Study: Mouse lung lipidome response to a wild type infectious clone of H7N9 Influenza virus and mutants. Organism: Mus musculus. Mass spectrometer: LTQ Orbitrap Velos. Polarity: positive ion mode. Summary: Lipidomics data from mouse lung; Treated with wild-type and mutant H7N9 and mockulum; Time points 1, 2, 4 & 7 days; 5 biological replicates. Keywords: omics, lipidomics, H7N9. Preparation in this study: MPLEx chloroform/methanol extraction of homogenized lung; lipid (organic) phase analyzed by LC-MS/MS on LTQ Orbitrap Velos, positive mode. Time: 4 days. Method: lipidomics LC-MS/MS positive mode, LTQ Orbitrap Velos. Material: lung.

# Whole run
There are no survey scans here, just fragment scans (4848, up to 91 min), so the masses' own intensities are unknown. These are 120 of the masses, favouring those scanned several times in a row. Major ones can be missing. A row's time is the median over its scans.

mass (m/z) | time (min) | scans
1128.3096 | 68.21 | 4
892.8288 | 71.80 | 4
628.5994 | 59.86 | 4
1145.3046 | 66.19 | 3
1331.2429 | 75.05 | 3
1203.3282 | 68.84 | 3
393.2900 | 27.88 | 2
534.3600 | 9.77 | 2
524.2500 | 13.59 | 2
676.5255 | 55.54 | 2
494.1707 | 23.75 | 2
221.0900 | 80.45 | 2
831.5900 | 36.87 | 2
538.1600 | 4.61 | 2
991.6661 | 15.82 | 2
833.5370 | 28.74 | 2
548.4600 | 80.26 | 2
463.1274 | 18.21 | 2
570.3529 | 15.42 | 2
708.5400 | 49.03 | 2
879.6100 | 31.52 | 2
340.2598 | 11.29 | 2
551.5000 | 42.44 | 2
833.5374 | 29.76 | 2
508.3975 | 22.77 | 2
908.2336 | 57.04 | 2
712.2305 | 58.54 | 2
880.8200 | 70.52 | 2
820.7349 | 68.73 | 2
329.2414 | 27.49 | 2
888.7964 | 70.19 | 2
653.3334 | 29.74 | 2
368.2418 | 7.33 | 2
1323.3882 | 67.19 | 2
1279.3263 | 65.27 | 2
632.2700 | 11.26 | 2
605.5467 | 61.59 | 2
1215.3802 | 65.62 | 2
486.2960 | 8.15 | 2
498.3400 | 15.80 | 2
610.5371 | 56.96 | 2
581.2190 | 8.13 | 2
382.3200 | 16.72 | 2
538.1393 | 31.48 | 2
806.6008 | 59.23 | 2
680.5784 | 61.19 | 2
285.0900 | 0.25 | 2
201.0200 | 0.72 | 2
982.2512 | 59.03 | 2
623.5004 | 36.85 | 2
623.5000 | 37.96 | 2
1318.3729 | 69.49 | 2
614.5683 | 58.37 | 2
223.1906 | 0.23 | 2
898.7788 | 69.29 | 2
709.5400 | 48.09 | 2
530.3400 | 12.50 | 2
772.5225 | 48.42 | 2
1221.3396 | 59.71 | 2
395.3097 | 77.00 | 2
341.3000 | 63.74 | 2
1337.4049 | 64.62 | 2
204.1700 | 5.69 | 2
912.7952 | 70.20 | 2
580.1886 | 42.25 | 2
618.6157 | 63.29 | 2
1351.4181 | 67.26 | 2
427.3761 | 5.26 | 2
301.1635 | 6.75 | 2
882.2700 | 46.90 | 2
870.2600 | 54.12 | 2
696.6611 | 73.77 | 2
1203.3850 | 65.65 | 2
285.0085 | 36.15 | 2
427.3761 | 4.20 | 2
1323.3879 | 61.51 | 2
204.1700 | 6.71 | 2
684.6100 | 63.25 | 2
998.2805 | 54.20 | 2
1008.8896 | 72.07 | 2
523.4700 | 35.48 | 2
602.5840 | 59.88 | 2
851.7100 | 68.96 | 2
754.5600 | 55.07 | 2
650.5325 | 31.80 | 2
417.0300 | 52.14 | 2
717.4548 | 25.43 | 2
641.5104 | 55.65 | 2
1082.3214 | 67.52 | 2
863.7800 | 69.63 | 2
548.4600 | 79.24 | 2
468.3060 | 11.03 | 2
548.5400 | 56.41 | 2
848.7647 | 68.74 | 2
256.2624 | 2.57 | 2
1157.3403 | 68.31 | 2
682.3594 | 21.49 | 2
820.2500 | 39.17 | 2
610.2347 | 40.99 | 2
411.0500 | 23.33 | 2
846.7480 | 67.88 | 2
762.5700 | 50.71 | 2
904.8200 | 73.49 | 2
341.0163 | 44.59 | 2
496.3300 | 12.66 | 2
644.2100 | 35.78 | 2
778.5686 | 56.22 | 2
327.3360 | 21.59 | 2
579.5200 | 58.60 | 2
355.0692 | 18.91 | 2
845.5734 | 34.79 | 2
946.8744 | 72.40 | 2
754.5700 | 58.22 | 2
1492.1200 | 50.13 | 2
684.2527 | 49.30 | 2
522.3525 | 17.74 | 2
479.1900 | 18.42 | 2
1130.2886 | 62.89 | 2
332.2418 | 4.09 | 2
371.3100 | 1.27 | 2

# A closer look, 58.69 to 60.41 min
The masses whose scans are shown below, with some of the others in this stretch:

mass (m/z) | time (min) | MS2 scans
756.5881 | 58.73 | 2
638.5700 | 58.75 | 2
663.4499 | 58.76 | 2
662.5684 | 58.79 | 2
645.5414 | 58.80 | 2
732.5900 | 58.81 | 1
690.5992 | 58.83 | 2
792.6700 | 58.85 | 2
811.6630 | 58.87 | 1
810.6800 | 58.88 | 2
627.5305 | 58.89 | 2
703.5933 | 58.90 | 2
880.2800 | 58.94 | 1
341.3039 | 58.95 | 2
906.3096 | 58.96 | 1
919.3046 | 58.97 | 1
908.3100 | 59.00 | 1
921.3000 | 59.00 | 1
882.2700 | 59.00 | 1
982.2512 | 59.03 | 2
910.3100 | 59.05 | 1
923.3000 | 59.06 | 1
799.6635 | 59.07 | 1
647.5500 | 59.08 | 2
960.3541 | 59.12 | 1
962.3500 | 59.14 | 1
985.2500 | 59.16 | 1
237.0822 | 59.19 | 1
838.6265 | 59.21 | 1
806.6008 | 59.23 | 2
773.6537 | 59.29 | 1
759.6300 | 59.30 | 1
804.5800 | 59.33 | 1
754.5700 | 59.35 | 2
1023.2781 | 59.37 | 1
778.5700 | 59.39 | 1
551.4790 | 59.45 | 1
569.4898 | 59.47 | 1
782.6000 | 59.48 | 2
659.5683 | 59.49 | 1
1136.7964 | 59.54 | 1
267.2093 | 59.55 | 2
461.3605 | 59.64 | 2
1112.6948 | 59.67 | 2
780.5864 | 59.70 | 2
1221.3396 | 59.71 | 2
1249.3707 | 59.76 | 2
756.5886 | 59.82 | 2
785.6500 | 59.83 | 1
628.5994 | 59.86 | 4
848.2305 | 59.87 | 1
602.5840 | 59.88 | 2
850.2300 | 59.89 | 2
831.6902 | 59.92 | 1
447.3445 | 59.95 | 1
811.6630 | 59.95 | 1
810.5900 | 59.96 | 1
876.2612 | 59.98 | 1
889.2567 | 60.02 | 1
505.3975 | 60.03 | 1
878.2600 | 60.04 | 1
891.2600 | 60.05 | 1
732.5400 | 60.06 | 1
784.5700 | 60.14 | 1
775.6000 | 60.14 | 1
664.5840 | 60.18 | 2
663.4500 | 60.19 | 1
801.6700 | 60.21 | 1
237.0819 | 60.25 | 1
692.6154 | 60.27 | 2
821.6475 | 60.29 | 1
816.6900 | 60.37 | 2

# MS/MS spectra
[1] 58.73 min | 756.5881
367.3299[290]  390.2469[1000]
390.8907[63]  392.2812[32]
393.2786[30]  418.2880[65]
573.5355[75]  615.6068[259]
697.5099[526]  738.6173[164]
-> The ion is C43H83NO7P+. A better scan would help confirm this.

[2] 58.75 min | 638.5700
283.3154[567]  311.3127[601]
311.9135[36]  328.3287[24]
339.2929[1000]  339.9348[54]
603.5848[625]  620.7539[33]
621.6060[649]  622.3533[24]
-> The ion is C39H76NO5+. A better scan would help confirm this. Some main peaks are unassigned, so the spectrum may be mixed.

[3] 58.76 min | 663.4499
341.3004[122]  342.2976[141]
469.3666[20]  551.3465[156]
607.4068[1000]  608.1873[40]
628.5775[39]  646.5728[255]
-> The ion is C42H64O4P+. A better scan would help confirm this.

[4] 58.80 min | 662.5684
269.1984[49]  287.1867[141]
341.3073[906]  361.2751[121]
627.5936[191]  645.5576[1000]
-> The ion is C41H76NO5+. A better scan would help confirm this. Some main peaks are unassigned, so the spectrum may be mixed.

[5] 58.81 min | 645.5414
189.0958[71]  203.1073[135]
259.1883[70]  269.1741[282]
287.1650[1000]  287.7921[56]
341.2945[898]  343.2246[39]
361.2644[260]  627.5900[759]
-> Best ion formula, uncertain: C41H73O5+. A better scan would help confirm this.

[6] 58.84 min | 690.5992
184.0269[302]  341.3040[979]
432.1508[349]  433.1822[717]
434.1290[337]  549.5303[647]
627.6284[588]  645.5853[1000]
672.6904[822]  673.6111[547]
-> Best ion formula, uncertain: C43H80NO5+.

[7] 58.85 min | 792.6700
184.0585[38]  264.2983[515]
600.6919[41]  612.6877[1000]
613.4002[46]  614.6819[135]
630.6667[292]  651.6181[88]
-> The ion is C48H90NO7+. A better scan would help confirm this. Some main peaks are unassigned, so the spectrum may be mixed.

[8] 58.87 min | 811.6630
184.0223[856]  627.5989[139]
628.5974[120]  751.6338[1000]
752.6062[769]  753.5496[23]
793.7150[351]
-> Likely the lipid SM 42:3;O2 (C47H91N2O6P, [M+H]+). A better scan would help confirm this.

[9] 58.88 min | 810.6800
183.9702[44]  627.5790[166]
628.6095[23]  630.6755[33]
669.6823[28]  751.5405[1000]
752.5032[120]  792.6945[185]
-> Best ion formula, uncertain: C48H92NO8+. A better scan would help confirm this. Some main peaks are unassigned, so the spectrum may be mixed.

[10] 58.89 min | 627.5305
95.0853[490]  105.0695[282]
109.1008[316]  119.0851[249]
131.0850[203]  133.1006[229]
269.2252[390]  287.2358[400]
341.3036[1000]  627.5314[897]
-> Best ion formula, uncertain: C41H71O4+.

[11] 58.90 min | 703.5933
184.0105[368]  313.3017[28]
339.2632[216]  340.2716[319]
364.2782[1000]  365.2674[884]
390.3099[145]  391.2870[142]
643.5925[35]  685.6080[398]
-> Best ion formula, uncertain: C43H79N2O5+. Another ion of the same compound would help confirm this.

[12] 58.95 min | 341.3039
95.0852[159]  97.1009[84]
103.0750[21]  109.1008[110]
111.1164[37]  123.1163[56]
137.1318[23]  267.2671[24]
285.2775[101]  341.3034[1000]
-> Likely the lipid MG 18:0 (C21H42O4, [M+H-H2O]+).

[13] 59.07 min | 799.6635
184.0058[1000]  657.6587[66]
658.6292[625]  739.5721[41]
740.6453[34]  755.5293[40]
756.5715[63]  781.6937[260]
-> Best ion formula, uncertain: C46H92N2O6P+. A better scan would help confirm this.

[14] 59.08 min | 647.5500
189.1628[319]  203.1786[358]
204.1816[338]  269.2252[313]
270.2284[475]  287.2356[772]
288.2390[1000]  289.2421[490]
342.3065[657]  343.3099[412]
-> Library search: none. No formula scored well.

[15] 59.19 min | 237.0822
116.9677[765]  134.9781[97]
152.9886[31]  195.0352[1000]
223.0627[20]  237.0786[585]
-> Reads as inorganic or metal-containing ion.

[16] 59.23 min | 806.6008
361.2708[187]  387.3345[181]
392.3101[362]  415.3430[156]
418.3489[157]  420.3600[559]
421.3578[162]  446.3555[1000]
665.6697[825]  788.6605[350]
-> Best ion formula, uncertain: C47H85NO7P+.

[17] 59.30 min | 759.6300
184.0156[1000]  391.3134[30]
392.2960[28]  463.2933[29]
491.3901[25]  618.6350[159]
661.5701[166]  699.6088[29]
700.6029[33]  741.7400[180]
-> Tentatively the lipid SM 38:1;O2 (C43H87N2O6P, [M+H]+). A better scan would help confirm this.

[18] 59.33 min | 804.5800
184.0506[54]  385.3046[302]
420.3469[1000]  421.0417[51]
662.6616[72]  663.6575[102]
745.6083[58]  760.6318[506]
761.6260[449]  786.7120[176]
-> Best ion formula, uncertain: C45H84NNaO7P+. Another ion of the same compound would help confirm this.

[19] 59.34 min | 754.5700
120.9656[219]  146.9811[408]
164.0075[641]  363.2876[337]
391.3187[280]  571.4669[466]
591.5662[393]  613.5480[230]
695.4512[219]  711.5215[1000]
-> Best ion formula, uncertain: C43H81NO7P+.

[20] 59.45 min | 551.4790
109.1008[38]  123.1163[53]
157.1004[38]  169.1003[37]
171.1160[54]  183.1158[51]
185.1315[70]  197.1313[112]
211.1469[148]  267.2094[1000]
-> Best ion formula, uncertain: C38H63O2+.

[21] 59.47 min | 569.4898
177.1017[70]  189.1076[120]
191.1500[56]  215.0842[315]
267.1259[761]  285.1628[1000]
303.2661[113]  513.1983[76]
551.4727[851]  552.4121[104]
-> Best ion formula, uncertain: C38H65O3+.

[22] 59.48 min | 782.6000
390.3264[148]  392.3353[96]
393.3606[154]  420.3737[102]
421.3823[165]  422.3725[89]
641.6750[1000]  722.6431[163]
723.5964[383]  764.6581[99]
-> Best ion formula, uncertain: C45H85NO7P+. A better scan would help confirm this. Some main peaks are unassigned, so the spectrum may be mixed.

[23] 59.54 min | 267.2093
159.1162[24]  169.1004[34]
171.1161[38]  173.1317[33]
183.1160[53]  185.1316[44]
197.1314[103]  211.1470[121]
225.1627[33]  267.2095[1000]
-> The ion is C20H27+.

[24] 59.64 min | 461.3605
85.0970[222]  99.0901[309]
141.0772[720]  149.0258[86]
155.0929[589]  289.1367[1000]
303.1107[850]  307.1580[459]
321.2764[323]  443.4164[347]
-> The ion is C29H49O4+. A better scan would help confirm this. Some main peaks are unassigned, so the spectrum may be mixed.

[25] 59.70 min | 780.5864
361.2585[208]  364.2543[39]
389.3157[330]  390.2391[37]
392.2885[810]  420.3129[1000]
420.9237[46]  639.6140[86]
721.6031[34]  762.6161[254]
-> Best ion formula, uncertain: C45H83NO7P+.

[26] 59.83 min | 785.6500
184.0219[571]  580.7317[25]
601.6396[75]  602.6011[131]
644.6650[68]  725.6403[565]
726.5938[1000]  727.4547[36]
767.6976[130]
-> Best ion formula, uncertain: C45H90N2O6P+.

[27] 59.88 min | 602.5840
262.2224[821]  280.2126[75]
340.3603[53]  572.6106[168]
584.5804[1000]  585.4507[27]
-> The ion is C40H76NO2+. A better scan would help confirm this.

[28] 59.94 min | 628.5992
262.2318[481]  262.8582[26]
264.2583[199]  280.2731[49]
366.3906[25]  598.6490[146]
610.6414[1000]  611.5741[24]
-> The ion is C42H78NO2+. A better scan would help confirm this. Some main peaks are unassigned, so the spectrum may be mixed.

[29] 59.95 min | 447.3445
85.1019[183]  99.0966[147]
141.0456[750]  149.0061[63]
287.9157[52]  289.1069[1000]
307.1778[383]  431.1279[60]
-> Best ion formula, uncertain: C28H47O4+. A better scan would help confirm this. Some main peaks are unassigned, so the spectrum may be mixed.

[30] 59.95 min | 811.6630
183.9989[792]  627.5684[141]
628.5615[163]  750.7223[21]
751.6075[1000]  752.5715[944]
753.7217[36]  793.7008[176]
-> Best ion formula, uncertain: C47H92N2O6P+. Another ion of the same compound would help confirm this.

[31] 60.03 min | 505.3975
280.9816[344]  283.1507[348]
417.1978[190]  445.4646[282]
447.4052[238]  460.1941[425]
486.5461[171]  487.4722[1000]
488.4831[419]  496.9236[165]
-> Reads as siloxane background ion. A better scan would help confirm this.

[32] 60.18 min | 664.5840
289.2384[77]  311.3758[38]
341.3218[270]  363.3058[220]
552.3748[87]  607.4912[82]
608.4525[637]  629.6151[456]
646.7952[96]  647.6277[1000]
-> Reads as inorganic or metal-containing ion.

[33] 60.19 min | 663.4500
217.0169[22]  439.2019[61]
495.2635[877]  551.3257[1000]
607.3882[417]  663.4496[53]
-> [M+H]+ of C42H63O4P, probably Tris(2,4-di-tert-butylphenyl)phosphate, CC(C)(C)c1ccc(OP(=O)(Oc2ccc(C(C)(C)C)cc2C(C)(C)C)Oc2ccc(C(C)(C)C)cc2C(C)(C)C)c(C(C)(C)C)c1. Class: Organic phosphoric acids and derivatives.
Structure candidates for C42H63O4P [M+H]+, most likely first:
  Tris(2,4-di-tert-butylphenyl)phosphate, CC(C)(C)c1ccc(OP(=O)(Oc2ccc(C(C)(C)C)cc2C(C)(C)C)Oc2ccc(C(C)(C)C)cc2C(C)(C)C)c(C(C)(C)C)c1 0.80
  tris(3,5-ditert-butylphenyl) phosphate, CC(C)(C)c1cc(OP(=O)(Oc2cc(C(C)(C)C)cc(C(C)(C)C)c2)Oc2cc(C(C)(C)C)cc(C(C)(C)C)c2)cc(C(C)(C)C)c1 0.04
  not listed 0.16

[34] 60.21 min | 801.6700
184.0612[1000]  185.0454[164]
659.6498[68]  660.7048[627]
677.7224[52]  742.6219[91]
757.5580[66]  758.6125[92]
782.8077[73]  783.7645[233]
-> Best ion formula, uncertain: C46H92N2O6P+. The selected precursor is its M+2 isotope peak.

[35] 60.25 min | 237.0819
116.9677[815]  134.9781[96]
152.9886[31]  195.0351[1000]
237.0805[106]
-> Reads as inorganic or metal-containing ion.

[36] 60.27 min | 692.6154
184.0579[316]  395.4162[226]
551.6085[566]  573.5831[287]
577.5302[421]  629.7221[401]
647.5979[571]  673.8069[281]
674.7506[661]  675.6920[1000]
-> Best ion formula, uncertain: C43H82NO5+.

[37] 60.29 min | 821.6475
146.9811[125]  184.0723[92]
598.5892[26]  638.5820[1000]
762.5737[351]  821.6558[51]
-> Ion C46H91N2NaO6P+, likely [M+Na]+ of C46H91N2O6P; structure open. Class: Sphingolipids.

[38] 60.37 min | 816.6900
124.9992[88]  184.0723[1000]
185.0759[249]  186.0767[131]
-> Comes out with scan 37, and the two masses fit one molecule, C46H91N2O6P, as [M+Na]+ there and [M+NH4]+ here. Likely the lipid SM 41:2;O2 (C46H91N2O6P, [M+NH4]+). Another ion of the same compound would help confirm this.

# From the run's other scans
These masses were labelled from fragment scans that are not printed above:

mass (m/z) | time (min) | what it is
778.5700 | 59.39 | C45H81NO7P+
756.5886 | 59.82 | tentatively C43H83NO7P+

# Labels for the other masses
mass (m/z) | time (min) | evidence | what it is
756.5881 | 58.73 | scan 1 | probably C43H83NO7P+
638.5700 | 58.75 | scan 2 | probably C39H76NO5+ (the spectrum may be mixed)
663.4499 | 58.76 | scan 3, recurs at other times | probably C42H64O4P+ (perhaps background, or a peak's tail)
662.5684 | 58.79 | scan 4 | probably C41H76NO5+ (the spectrum may be mixed)
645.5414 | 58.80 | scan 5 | tentatively C41H73O5+
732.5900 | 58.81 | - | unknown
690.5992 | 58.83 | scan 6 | tentatively C43H80NO5+
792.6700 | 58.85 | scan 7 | probably C48H90NO7+ (the spectrum may be mixed)
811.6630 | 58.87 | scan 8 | likely SM 42:3;O2, C47H91N2O6P [M+H]+
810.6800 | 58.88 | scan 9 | tentatively C48H92NO8+ (the spectrum may be mixed)
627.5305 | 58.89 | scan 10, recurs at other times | tentatively C41H71O4+ (perhaps background, or a peak's tail)
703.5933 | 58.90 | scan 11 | tentatively C43H79N2O5+
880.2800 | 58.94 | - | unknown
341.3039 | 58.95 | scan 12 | likely MG 18:0, C21H42O4 [M+H-H2O]+
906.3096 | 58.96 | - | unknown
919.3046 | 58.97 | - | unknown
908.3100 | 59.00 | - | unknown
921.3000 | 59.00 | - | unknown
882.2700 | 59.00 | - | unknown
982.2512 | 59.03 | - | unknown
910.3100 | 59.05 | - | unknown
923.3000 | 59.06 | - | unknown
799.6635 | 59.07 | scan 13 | tentatively C46H92N2O6P+
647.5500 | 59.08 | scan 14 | unknown
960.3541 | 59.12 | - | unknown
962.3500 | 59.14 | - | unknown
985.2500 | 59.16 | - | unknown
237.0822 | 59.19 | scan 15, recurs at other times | probably an inorganic or metal-containing ion (perhaps background, or a peak's tail)
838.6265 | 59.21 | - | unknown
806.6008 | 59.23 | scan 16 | tentatively C47H85NO7P+
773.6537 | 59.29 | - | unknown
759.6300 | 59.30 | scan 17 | tentatively SM 38:1;O2, C43H87N2O6P [M+H]+
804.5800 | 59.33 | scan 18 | tentatively C45H84NNaO7P+
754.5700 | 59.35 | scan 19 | tentatively C43H81NO7P+
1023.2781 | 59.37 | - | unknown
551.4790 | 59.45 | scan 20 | tentatively C38H63O2+
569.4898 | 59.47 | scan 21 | tentatively C38H65O3+
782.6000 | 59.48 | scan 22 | tentatively C45H85NO7P+ (the spectrum may be mixed)
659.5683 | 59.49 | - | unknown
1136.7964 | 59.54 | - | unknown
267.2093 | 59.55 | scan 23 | C20H27+
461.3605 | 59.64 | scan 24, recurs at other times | probably C29H49O4+ (the spectrum may be mixed) (perhaps background, or a peak's tail)
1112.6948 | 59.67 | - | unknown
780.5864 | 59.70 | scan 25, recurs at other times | tentatively C45H83NO7P+ (perhaps background, or a peak's tail)
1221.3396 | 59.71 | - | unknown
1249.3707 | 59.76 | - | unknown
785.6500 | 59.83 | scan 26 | tentatively C45H90N2O6P+
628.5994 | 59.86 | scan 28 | probably C42H78NO2+ (the spectrum may be mixed)
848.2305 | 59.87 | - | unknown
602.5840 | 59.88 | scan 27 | probably C40H76NO2+
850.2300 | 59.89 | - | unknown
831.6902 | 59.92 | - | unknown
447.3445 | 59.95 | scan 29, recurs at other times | tentatively C28H47O4+ (the spectrum may be mixed) (perhaps background, or a peak's tail)
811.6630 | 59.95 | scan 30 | tentatively C47H92N2O6P+
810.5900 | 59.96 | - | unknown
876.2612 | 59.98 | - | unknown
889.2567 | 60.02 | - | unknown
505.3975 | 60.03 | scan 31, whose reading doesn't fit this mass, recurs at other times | unknown (perhaps background, or a peak's tail)
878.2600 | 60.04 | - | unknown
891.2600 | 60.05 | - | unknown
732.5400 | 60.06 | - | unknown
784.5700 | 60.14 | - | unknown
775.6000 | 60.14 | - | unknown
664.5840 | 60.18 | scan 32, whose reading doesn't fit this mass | unknown
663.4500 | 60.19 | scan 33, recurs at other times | likely Tris(2,4-di-tert-butylphenyl)phosphate, C42H63O4P [M+H]+, usually a lab contaminant (perhaps background, or a peak's tail)
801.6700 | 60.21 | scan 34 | perhaps an isotope peak of C46H92N2O6P+
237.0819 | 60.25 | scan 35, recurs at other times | probably an inorganic or metal-containing ion (perhaps background, or a peak's tail)
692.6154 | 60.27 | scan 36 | tentatively C43H82NO5+
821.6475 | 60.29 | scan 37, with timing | probably [M+Na]+ of the molecule that gives 816.6900 (likely SM 41:2;O2)
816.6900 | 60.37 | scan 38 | likely SM 41:2;O2, C46H91N2O6P [M+NH4]+

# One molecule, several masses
- At 60.37 min, 2 masses probably come from one molecule, likely SM 41:2;O2 (C46H91N2O6P): 816.6900 [M+NH4]+ and 821.6475 [M+Na]+.